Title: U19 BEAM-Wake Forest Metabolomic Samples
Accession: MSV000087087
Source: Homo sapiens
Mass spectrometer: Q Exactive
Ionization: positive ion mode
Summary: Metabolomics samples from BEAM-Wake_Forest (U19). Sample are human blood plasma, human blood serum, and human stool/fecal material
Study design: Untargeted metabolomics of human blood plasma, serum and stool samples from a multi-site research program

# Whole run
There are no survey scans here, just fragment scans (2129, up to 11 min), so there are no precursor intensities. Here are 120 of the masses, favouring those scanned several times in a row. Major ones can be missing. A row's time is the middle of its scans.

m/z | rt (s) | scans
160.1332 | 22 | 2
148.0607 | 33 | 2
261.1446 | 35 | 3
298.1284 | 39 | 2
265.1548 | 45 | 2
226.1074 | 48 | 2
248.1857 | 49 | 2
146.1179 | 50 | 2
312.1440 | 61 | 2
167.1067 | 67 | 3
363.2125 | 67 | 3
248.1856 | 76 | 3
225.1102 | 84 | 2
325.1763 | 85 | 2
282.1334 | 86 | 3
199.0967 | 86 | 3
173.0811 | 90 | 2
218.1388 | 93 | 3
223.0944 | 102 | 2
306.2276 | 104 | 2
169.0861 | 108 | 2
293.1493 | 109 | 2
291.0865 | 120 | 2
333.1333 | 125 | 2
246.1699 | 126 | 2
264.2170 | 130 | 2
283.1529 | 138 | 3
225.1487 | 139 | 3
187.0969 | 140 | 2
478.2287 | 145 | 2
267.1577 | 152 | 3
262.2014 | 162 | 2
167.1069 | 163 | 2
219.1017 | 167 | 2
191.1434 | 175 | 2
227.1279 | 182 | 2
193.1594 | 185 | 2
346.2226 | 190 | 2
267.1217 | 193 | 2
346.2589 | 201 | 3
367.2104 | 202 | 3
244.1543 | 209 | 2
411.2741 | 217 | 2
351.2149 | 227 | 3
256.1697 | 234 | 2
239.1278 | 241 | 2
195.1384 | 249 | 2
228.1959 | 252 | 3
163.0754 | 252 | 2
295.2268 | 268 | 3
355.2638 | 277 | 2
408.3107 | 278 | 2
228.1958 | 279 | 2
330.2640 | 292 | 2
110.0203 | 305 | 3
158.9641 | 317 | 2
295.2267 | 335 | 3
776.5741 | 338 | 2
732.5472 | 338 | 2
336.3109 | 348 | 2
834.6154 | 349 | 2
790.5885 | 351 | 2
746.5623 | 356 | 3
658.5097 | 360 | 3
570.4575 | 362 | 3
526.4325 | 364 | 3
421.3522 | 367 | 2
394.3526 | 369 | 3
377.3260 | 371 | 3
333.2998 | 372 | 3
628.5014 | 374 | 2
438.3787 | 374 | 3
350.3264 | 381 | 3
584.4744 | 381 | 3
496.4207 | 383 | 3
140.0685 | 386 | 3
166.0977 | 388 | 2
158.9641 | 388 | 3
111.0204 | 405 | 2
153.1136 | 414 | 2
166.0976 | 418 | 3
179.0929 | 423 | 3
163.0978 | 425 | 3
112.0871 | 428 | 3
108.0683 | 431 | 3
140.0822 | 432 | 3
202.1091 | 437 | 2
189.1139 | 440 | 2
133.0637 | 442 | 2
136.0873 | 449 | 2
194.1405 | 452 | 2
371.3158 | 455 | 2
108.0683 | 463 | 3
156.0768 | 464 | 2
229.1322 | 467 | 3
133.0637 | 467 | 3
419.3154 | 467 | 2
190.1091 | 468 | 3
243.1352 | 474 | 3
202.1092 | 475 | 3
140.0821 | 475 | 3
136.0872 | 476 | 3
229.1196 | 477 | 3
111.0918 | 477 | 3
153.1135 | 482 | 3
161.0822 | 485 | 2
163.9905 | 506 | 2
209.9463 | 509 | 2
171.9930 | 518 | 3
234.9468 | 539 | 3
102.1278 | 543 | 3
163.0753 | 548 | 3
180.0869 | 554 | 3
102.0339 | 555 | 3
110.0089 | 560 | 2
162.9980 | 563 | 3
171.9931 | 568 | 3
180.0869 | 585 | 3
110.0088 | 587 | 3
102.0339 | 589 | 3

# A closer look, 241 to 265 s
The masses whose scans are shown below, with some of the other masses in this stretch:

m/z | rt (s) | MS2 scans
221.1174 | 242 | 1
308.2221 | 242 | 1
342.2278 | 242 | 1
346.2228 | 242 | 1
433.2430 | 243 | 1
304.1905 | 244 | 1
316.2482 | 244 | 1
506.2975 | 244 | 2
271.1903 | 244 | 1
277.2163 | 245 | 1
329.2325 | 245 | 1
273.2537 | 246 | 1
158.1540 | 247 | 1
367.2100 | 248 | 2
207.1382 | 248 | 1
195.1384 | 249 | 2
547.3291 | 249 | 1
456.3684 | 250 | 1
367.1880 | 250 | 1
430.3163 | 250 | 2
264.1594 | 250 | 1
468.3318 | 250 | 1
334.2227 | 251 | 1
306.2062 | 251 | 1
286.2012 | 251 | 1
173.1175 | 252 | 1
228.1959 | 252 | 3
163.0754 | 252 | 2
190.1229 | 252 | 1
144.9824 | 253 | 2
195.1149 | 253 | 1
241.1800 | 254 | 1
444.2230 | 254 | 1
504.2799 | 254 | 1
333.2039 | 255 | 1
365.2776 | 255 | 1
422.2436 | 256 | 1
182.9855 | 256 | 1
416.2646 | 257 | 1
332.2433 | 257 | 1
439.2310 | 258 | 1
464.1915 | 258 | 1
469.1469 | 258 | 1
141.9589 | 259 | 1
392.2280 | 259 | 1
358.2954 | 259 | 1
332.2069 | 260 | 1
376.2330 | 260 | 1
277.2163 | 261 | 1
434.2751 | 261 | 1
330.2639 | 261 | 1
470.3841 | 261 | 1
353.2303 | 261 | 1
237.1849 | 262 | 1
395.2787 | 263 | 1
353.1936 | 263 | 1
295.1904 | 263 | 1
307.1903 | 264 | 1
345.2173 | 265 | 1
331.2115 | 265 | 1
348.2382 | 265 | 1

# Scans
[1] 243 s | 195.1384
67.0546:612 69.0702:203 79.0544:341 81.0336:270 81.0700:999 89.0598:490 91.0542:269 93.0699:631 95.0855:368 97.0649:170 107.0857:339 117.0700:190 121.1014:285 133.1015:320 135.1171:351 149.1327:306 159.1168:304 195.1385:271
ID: The ion is C12H19O2+.
Peak formulas, by exact mass: 67.0546 C5H7+; 69.0702 C5H9+; 79.0544 C6H7+; 81.0336 C5H5O+; 81.0700 C6H9+; 91.0542 C7H7+; 93.0699 C7H9+; 95.0855 C7H11+; 97.0649 C6H9O+ (C6H10O lost); 107.0857 C8H11+ (C4H8O2 lost); 117.0700 C9H9+; 121.1014 C9H13+ (C3H6O2 lost); 133.1015 C10H13+ (C2H6O2 lost); 135.1171 C10H15+ (C2H4O2 lost); 149.1327 C11H17+ (CH2O2 lost); 159.1168 C12H15+ (2 H2O lost); 195.1385 precursor

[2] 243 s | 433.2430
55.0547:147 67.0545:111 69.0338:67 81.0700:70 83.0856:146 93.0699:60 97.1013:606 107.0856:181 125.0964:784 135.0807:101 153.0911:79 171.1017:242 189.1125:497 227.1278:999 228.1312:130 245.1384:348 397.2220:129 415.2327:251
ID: Tentative composition C21H37O9+.
Peak formulas, by exact mass: 55.0547 C4H7+; 67.0545 C5H7+; 69.0338 C4H5O+; 81.0700 C6H9+; 83.0856 C6H11+; 93.0699 C7H9+; 97.1013 C7H13+; 107.0856 C8H11+; 125.0964 C8H13O+; 135.0807 C9H11O+; 153.0911 C9H13O2+; 171.1017 C9H15O3+; 189.1125 C9H17O4+; 227.1278 C12H19O4+; 245.1384 C12H21O5+; 397.2220 C21H33O7+ (2 H2O lost); 415.2327 C21H35O8+ (H2O lost)

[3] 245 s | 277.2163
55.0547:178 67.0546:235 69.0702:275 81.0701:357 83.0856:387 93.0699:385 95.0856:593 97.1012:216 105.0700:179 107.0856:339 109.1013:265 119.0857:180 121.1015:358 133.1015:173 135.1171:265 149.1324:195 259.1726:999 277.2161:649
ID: The ion is C18H29O2+. Likely class: Fatty Acyls.
Peak formulas, by exact mass: 55.0547 C4H7+; 67.0546 C5H7+; 69.0702 C5H9+; 81.0701 C6H9+; 83.0856 C6H11+; 93.0699 C7H9+; 95.0856 C7H11+; 97.1012 C7H13+; 105.0700 C8H9+; 107.0856 C8H11+; 109.1013 C8H13+; 119.0857 C9H11+; 121.1015 C9H13+; 133.1015 C10H13+; 135.1171 C10H15+; 149.1324 C11H17+; 277.2161 precursor

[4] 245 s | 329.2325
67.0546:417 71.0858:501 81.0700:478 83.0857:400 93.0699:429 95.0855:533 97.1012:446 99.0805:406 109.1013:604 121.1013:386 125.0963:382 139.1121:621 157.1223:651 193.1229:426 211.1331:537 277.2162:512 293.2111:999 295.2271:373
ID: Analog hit: FA 18:3;O | [M+H]+ | delta +34.0055 | +H2O2. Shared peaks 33, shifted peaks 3. That gives C18H32O5 ([M+H]+). The scaffold is a hypothesis.
Peak formulas, by exact mass: 67.0546 C5H7+; 71.0858 C5H11+; 81.0700 C6H9+; 83.0857 C6H11+; 93.0699 C7H9+; 95.0855 C7H11+; 97.1012 C7H13+; 99.0805 C6H11O+; 109.1013 C8H13+; 121.1013 C9H13+; 125.0963 C8H13O+; 157.1223 C9H17O2+

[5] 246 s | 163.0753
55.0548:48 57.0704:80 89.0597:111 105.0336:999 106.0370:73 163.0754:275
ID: The ion is C10H11O2+. May be an in-source fragment.
Peak formulas, by exact mass: 55.0548 C4H7+; 105.0336 C7H5O+ (C3H6O lost); 163.0754 precursor

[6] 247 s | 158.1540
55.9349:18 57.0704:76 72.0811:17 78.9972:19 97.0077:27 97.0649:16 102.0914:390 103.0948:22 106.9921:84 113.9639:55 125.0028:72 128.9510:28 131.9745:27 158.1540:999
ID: The ion is C9H20NO+.
Peak formulas, by exact mass: 57.0704 C4H9+; 72.0811 C4H10N+ (C5H10O lost); 102.0914 C5H12NO+ (C4H8 lost); 158.1540 precursor

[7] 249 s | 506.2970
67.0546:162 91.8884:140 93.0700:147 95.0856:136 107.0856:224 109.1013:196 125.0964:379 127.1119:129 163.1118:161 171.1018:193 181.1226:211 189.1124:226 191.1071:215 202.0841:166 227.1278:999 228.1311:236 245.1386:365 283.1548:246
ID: C24H44NO10+; most likely C24H40O10 as [M+NH4]+. No structure assigned.
Peak formulas, by exact mass: 67.0546 C5H7+; 93.0700 C7H9+; 95.0856 C7H11+; 107.0856 C8H11+; 109.1013 C8H13+; 125.0964 C8H13O+; 127.1119 C8H15O+; 163.1118 C11H15O+; 171.1018 C9H15O3+; 181.1226 C11H17O2+; 189.1124 C9H17O4+; 191.1071 C12H15O2+; 227.1278 C12H19O4+; 245.1386 C12H21O5+; 283.1548 C15H23O5+

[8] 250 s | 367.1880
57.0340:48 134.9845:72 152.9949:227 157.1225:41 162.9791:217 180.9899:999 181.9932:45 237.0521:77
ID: Elutes with scan 4, and the two masses fit one molecule, C18H32O5, as [M+H]+ there and [M+K]+ here. Without that clue: C16H32O7P+; most likely C16H31O7P as [M+H]+. No structure assigned. Likely class: Organic phosphonic acids and derivatives.
Structure candidates for C16H31O7P [M+H]+, most likely first: CCCCOC(=O)CC(C(=O)O)P(=O)(OCCCC)OCCCC (in silico) 0.07; CCCCOC(=O)CC(C(=O)OCCCC)P(=O)(OCC)OCC (in silico) 0.05; none of these 0.88
Peak formulas, by exact mass: 57.0340 C3H5O+; 134.9845 C3H4O4P+; 152.9949 C3H6O5P+; 157.1225 C9H17O2+; 162.9791 C4H4O5P+; 180.9899 C4H6O6P+; 237.0521 C8H14O6P+

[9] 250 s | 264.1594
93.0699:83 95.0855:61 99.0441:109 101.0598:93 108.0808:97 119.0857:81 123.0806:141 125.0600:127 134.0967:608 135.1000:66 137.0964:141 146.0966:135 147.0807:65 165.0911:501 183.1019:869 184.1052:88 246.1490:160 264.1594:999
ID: The ion is C15H22NO3+.
Peak formulas, by exact mass: 93.0699 C7H9+; 95.0855 C7H11+; 99.0441 C5H7O2+; 101.0598 C5H9O2+; 108.0808 C7H10N+; 119.0857 C9H11+; 123.0806 C8H11O+; 125.0600 C7H9O2+; 134.0967 C9H12N+; 137.0964 C9H13O+; 146.0966 C10H12N+; 147.0807 C10H11O+; 165.0911 C10H13O2+ (C5H9NO lost); 183.1019 C10H15O3+ (C5H7N lost); 246.1490 C15H20NO2+ (H2O lost); 264.1594 precursor

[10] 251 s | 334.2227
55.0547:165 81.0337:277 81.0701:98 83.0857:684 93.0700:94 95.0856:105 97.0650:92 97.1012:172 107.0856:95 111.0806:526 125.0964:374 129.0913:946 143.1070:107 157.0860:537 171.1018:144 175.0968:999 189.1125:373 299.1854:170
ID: C16H32NO6+; most likely C16H28O6 as [M+NH4]+. No structure assigned.
Peak formulas, by exact mass: 55.0547 C4H7+; 81.0337 C5H5O+; 81.0701 C6H9+; 83.0857 C6H11+; 93.0700 C7H9+; 95.0856 C7H11+; 97.0650 C6H9O+; 97.1012 C7H13+; 107.0856 C8H11+; 111.0806 C7H11O+; 125.0964 C8H13O+; 129.0913 C7H13O2+; 143.1070 C8H15O2+; 157.0860 C8H13O3+; 171.1018 C9H15O3+; 175.0968 C8H15O4+; 189.1125 C9H17O4+; 299.1854 C16H27O5+ (H2O + NH3 lost)

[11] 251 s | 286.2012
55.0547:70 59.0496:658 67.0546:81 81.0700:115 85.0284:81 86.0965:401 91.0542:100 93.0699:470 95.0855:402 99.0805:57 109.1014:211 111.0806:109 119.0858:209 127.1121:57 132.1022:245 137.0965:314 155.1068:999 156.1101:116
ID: The ion is C15H28NO4+.
Peak formulas, by exact mass: 55.0547 C4H7+; 59.0496 C3H7O+; 67.0546 C5H7+; 81.0700 C6H9+; 85.0284 C4H5O2+; 86.0965 C5H12N+; 91.0542 C7H7+; 93.0699 C7H9+; 95.0855 C7H11+; 99.0805 C6H11O+; 109.1014 C8H13+; 111.0806 C7H11O+; 119.0858 C9H11+; 127.1121 C8H15O+; 132.1022 C6H14NO2+; 137.0965 C9H13O+; 155.1068 C9H15O2+

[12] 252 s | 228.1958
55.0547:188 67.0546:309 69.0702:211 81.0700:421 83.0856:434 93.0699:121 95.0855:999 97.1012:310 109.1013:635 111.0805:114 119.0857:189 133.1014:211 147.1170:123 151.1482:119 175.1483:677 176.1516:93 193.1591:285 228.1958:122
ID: The ion is C13H26NO2+.
Peak formulas, by exact mass: 55.0547 C4H7+; 67.0546 C5H7+; 69.0702 C5H9+; 81.0700 C6H9+; 83.0856 C6H11+; 93.0699 C7H9+; 95.0855 C7H11+; 97.1012 C7H13+; 109.1013 C8H13+; 111.0805 C7H11O+; 119.0857 C9H11+; 133.1014 C10H13+; 147.1170 C11H15+; 151.1482 C11H19+ (C2H7NO2 lost); 175.1483 C13H19+ (2 H2O + NH3 lost); 193.1591 C13H21O+ (H2O + NH3 lost); 228.1958 precursor

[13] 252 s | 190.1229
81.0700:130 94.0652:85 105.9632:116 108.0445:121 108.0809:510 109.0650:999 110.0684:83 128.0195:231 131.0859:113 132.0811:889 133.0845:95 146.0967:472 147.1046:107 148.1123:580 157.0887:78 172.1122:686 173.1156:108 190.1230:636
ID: C12H16NO+; most likely C12H15NO as [M+H]+. No structure assigned.
Peak formulas, by exact mass: 81.0700 C6H9+; 94.0652 C6H8N+ (C6H8O lost); 108.0445 C6H6NO+ (C6H10 lost); 108.0809 C7H10N+ (C5H6O lost); 109.0650 C7H9O+ (C5H7N lost); 131.0859 C10H11+ (C2H5NO lost); 132.0811 C9H10N+ (C3H6O lost); 146.0967 C10H12N+ (C2H4O lost); 147.1046 C10H13N+•; 148.1123 C10H14N+ (C2H2O lost); 172.1122 C12H14N+ (H2O lost); 190.1230 precursor

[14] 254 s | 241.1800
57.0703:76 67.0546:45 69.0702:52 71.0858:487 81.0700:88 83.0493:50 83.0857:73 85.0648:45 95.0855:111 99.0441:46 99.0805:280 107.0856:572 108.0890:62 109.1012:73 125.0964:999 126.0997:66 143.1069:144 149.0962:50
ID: The ion is C14H25O3+.
Peak formulas, by exact mass: 57.0703 C4H9+; 67.0546 C5H7+; 69.0702 C5H9+; 71.0858 C5H11+; 81.0700 C6H9+; 83.0493 C5H7O+; 83.0857 C6H11+; 85.0648 C5H9O+; 95.0855 C7H11+; 99.0441 C5H7O2+; 99.0805 C6H11O+; 107.0856 C8H11+; 109.1012 C8H13+; 125.0964 C8H13O+; 143.1069 C8H15O2+ (C6H10O lost)

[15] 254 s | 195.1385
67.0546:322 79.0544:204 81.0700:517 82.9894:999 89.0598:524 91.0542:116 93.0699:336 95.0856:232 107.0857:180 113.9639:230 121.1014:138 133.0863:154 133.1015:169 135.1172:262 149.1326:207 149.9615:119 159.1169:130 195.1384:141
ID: The ion is C12H19O2+.
Peak formulas, by exact mass: 67.0546 C5H7+; 79.0544 C6H7+; 81.0700 C6H9+; 91.0542 C7H7+; 93.0699 C7H9+; 95.0856 C7H11+; 107.0857 C8H11+ (C4H8O2 lost); 121.1014 C9H13+ (C3H6O2 lost); 133.1015 C10H13+ (C2H6O2 lost); 135.1172 C10H15+ (C2H4O2 lost); 149.1326 C11H17+ (CH2O2 lost); 159.1169 C12H15+ (2 H2O lost); 195.1384 precursor

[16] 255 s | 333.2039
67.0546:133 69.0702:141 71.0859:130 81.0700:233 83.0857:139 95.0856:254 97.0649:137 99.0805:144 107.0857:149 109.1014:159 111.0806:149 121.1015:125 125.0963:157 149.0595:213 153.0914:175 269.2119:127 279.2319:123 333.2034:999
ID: Tentative composition C18H30NaO4+. This ion alone may not settle the call.
Peak formulas, by exact mass: 67.0546 C5H7+; 69.0702 C5H9+; 71.0859 C5H11+; 81.0700 C6H9+; 83.0857 C6H11+; 95.0856 C7H11+; 97.0649 C6H9O+; 99.0805 C6H11O+; 107.0857 C8H11+; 109.1014 C8H13+; 111.0806 C7H11O+; 121.1015 C9H13+; 125.0963 C8H13O+; 149.0595 C9H9O2+; 153.0914 C9H13O2+; 269.2119 C16H29O3+ (C2HNaO lost); 333.2034 precursor

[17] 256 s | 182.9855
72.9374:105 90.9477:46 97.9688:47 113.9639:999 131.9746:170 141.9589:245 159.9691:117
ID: Likely inorganic or metal-containing ion.

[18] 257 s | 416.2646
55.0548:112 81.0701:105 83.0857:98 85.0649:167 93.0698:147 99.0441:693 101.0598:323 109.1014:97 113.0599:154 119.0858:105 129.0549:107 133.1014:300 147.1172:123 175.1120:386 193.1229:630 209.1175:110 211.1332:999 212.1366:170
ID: C21H38NO7+; most likely C21H34O7 as [M+NH4]+. No structure assigned.
Peak formulas, by exact mass: 55.0548 C4H7+; 81.0701 C6H9+; 83.0857 C6H11+; 85.0649 C5H9O+; 93.0698 C7H9+; 99.0441 C5H7O2+; 101.0598 C5H9O2+; 109.1014 C8H13+; 113.0599 C6H9O2+; 119.0858 C9H11+; 129.0549 C6H9O3+; 133.1014 C10H13+; 147.1172 C11H15+; 175.1120 C12H15O+; 193.1229 C12H17O2+; 209.1175 C12H17O3+; 211.1332 C12H19O3+

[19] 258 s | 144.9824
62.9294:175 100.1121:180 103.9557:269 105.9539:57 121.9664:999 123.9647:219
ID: Likely inorganic or metal-containing ion.

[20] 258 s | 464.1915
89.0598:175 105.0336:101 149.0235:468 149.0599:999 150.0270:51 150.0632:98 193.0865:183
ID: C23H30NO9+; most likely C23H26O9 as [M+NH4]+. No structure assigned.
Structure candidates for C23H26O9 [M+NH4]+, most likely first: O=C(OCCOCCOC(=O)c1ccccc1C(=O)OCCOCCO)c1ccccc1 (in silico) 0.23; none of these 0.77
Peak formulas, by exact mass: 89.0598 C4H9O2+; 105.0336 C7H5O+; 149.0235 C8H5O3+; 149.0599 C9H9O2+; 193.0865 C11H13O3+

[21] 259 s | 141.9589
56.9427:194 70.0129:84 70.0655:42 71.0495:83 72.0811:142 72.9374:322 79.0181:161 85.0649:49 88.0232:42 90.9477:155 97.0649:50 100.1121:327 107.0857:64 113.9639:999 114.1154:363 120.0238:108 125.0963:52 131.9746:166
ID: Likely inorganic or metal-containing ion.

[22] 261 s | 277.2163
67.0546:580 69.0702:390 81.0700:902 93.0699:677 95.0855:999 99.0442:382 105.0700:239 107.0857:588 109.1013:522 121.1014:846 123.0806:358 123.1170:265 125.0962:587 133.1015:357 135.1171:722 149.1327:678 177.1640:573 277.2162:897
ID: The ion is C18H29O2+. Likely class: Fatty Acyls.
Peak formulas, by exact mass: 67.0546 C5H7+; 69.0702 C5H9+; 81.0700 C6H9+; 93.0699 C7H9+; 95.0855 C7H11+; 99.0442 C5H7O2+; 105.0700 C8H9+; 107.0857 C8H11+; 109.1013 C8H13+; 121.1014 C9H13+; 123.0806 C8H11O+; 123.1170 C9H15+; 125.0962 C8H13O+; 133.1015 C10H13+; 135.1171 C10H15+; 149.1327 C11H17+; 177.1640 C13H21+; 277.2162 precursor

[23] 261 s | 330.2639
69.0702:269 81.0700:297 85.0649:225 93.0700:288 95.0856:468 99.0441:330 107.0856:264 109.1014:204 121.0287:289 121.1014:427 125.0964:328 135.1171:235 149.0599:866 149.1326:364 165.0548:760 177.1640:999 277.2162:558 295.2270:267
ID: C18H36NO4+; most likely C18H32O4 as [M+NH4]+. No structure assigned.
Peak formulas, by exact mass: 69.0702 C5H9+; 81.0700 C6H9+; 85.0649 C5H9O+; 93.0700 C7H9+; 95.0856 C7H11+; 99.0441 C5H7O2+; 107.0856 C8H11+; 109.1014 C8H13+; 121.0287 C7H5O2+; 121.1014 C9H13+; 125.0964 C8H13O+; 135.1171 C10H15+; 149.0599 C9H9O2+; 149.1326 C11H17+; 177.1640 C13H21+; 277.2162 C18H29O2+ (2 H2O + NH3 lost); 295.2270 C18H31O3+ (H2O + NH3 lost)

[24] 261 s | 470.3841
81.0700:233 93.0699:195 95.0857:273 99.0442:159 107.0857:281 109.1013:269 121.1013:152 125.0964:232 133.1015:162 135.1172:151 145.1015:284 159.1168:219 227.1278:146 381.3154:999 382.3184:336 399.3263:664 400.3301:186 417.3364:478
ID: C27H52NO5+; most likely C27H48O5 as [M+NH4]+. No structure assigned.
Structure candidates for C27H48O5 [M+NH4]+, most likely first: 5beta-Bufol, CC(CCCC(C)(O)CO)C1CCC2C3C(O)CC4CC(O)CCC4(C)C3CC(O)C12C 0.14; 5b-Cholestane-3a,7a,12a,24,25-pentol, CC(CCC(O)C(C)(C)O)C1CCC2C3C(O)CC4CC(O)CCC4(C)C3CC(O)C12C 0.08; 5b-Cholestane-3a,7a,12a,23R,25-pentol, CC(CC(O)CC(C)(C)O)C1CCC2C3C(O)CC4CC(O)CCC4(C)C3CC(O)C12C 0.05; 5beta-cholestane-3alpha,7alpha,12alpha,24,26-pentol, CC(CO)C(O)CCC(C)C1CCC2C3C(O)CC4CC(O)CCC4(C)C3CC(O)C12C 0.04; none of these 0.69
Peak formulas, by exact mass: 81.0700 C6H9+; 93.0699 C7H9+; 95.0857 C7H11+; 99.0442 C5H7O2+; 107.0857 C8H11+; 109.1013 C8H13+; 121.1013 C9H13+; 125.0964 C8H13O+; 133.1015 C10H13+; 135.1172 C10H15+; 145.1015 C11H13+; 159.1168 C12H15+; 227.1278 C12H19O4+; 381.3154 C27H41O+; 399.3263 C27H43O2+; 417.3364 C27H45O3+ (2 H2O + NH3 lost)

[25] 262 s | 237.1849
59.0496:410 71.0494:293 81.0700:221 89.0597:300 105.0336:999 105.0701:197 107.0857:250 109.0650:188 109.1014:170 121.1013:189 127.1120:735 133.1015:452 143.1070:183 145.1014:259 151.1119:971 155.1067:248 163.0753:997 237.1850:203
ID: C15H25O2+; most likely C15H24O2 as [M+H]+. No structure assigned.
Peak formulas, by exact mass: 59.0496 C3H7O+; 71.0494 C4H7O+; 81.0700 C6H9+; 105.0336 C7H5O+; 105.0701 C8H9+; 107.0857 C8H11+; 109.0650 C7H9O+; 109.1014 C8H13+; 121.1013 C9H13+; 127.1120 C8H15O+; 133.1015 C10H13+; 143.1070 C8H15O2+ (C7H10 lost); 151.1119 C10H15O+ (C5H10O lost); 155.1067 C9H15O2+ (C6H10 lost); 237.1850 precursor

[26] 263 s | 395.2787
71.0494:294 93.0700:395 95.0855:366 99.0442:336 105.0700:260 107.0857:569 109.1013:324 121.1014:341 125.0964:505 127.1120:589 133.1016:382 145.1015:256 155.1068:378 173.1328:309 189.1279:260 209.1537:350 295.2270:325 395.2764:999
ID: Candidate ion formulas, none certain: C23H39O5+ 0.88. Under C23H39O5+: peaks explained: 295.2270 C18H31O3+, 209.1537 C13H21O2+, 189.1279 C13H17O+, 173.1328 C13H17+, 155.1068 C9H15O2+, 145.1015 C11H13+, 133.1016 C10H13+, 127.1120 C8H15O+, 125.0964 C8H13O+, 121.1014 C9H13+, 109.1013 C8H13+, 107.0857 C8H11+, 105.0700 C8H9+, 99.0442 C5H7O2+, 95.0855 C7H11+, 93.0700 C7H9+, 71.0494 C4H7O+. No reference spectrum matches. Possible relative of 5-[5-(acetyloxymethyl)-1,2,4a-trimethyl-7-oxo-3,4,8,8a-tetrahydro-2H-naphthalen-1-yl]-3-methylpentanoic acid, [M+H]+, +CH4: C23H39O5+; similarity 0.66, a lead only.

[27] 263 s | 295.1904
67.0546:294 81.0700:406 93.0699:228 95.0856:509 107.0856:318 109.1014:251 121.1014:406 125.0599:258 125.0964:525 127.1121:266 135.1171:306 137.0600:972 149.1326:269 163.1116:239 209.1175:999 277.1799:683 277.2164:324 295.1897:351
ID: The ion is C17H27O4+.
Peak formulas, by exact mass: 67.0546 C5H7+; 81.0700 C6H9+; 93.0699 C7H9+; 95.0856 C7H11+; 107.0856 C8H11+; 109.1014 C8H13+; 121.1014 C9H13+; 125.0599 C7H9O2+; 125.0964 C8H13O+; 127.1121 C8H15O+; 135.1171 C10H15+; 137.0600 C8H9O2+; 149.1326 C11H17+; 163.1116 C11H15O+; 209.1175 C12H17O3+ (C5H10O lost); 277.1799 C17H25O3+ (H2O lost); 295.1897 precursor

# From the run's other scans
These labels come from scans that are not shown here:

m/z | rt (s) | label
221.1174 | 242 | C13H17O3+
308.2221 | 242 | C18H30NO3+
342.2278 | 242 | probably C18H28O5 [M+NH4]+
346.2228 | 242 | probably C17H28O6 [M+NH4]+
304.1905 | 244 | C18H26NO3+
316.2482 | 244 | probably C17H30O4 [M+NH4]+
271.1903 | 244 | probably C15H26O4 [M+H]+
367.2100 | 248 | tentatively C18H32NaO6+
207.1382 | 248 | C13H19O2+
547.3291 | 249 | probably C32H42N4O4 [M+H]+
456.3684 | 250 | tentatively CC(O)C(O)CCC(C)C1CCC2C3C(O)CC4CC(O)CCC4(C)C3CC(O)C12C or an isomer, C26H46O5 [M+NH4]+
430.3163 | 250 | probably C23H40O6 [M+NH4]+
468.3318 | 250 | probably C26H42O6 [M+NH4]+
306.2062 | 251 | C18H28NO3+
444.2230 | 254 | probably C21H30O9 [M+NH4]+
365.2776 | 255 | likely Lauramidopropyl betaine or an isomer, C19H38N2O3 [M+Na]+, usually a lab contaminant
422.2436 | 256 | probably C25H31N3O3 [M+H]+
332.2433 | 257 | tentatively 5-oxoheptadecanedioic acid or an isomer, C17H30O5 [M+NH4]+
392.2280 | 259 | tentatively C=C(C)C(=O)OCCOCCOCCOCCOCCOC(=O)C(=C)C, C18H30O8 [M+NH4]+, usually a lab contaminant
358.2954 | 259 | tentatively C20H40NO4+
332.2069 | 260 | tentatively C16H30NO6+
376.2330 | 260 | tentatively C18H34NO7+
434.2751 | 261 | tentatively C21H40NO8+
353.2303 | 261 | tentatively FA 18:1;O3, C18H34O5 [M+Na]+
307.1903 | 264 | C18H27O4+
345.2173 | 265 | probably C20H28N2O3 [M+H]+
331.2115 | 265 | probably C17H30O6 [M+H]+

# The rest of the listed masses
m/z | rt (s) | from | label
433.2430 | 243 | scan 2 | tentatively C21H37O9+
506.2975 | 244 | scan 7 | probably C24H40O10 [M+NH4]+
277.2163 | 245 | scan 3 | C18H29O2+
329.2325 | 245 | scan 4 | probably C18H32O5 [M+H]+
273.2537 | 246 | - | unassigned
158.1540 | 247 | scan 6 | C9H20NO+
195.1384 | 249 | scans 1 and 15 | C12H19O2+
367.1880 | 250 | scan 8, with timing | probably C16H31O7P [M+H]+, though it may just be [M+K]+ of the molecule that gives 329.2325 (C18H32O5)
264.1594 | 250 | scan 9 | C15H22NO3+
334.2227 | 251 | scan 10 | probably C16H28O6 [M+NH4]+
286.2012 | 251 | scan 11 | C15H28NO4+
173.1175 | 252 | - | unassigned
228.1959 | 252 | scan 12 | C13H26NO2+
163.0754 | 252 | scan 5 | C10H11O2+
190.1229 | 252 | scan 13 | probably C12H15NO [M+H]+
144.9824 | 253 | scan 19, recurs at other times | probably an inorganic or metal-containing ion (perhaps background, or a peak's tail)
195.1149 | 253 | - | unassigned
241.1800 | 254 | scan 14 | C14H25O3+
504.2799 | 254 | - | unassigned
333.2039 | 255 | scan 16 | tentatively C18H30NaO4+
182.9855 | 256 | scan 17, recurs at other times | probably an inorganic or metal-containing ion (perhaps background, or a peak's tail)
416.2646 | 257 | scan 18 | probably C21H34O7 [M+NH4]+
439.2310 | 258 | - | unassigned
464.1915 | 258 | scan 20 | probably C23H26O9 [M+NH4]+
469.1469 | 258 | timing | probably [M+Na]+ of the molecule that gives 464.1915 (C23H26O9)
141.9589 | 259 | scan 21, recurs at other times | probably an inorganic or metal-containing ion (perhaps background, or a peak's tail)
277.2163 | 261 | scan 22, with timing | probably [M+H-2H2O]+ of the molecule that gives 330.2639 (C18H32O4)
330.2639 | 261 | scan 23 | probably C18H32O4 [M+NH4]+
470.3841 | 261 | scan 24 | probably C27H48O5 [M+NH4]+
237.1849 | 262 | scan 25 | probably C15H24O2 [M+H]+
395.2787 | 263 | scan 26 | unassigned
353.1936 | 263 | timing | probably [M+Na]+ of the molecule that gives 331.2115 (C17H30O6)
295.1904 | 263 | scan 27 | C17H27O4+
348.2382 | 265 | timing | probably [M+NH4]+ of the molecule that gives 331.2115 (C17H30O6)

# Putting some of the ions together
- At 258 s, 2 masses probably come from one molecule, C23H26O9: 464.1915 [M+NH4]+ and 469.1469 [M+Na]+.
- At 261 s, 2 masses probably come from one molecule, C18H32O4: 330.2639 [M+NH4]+ and 277.2163 [M+H-2H2O]+.
- At 265 s, 3 masses probably come from one molecule, C17H30O6: 331.2115 [M+H]+, 353.1936 [M+Na]+ and 348.2382 [M+NH4]+.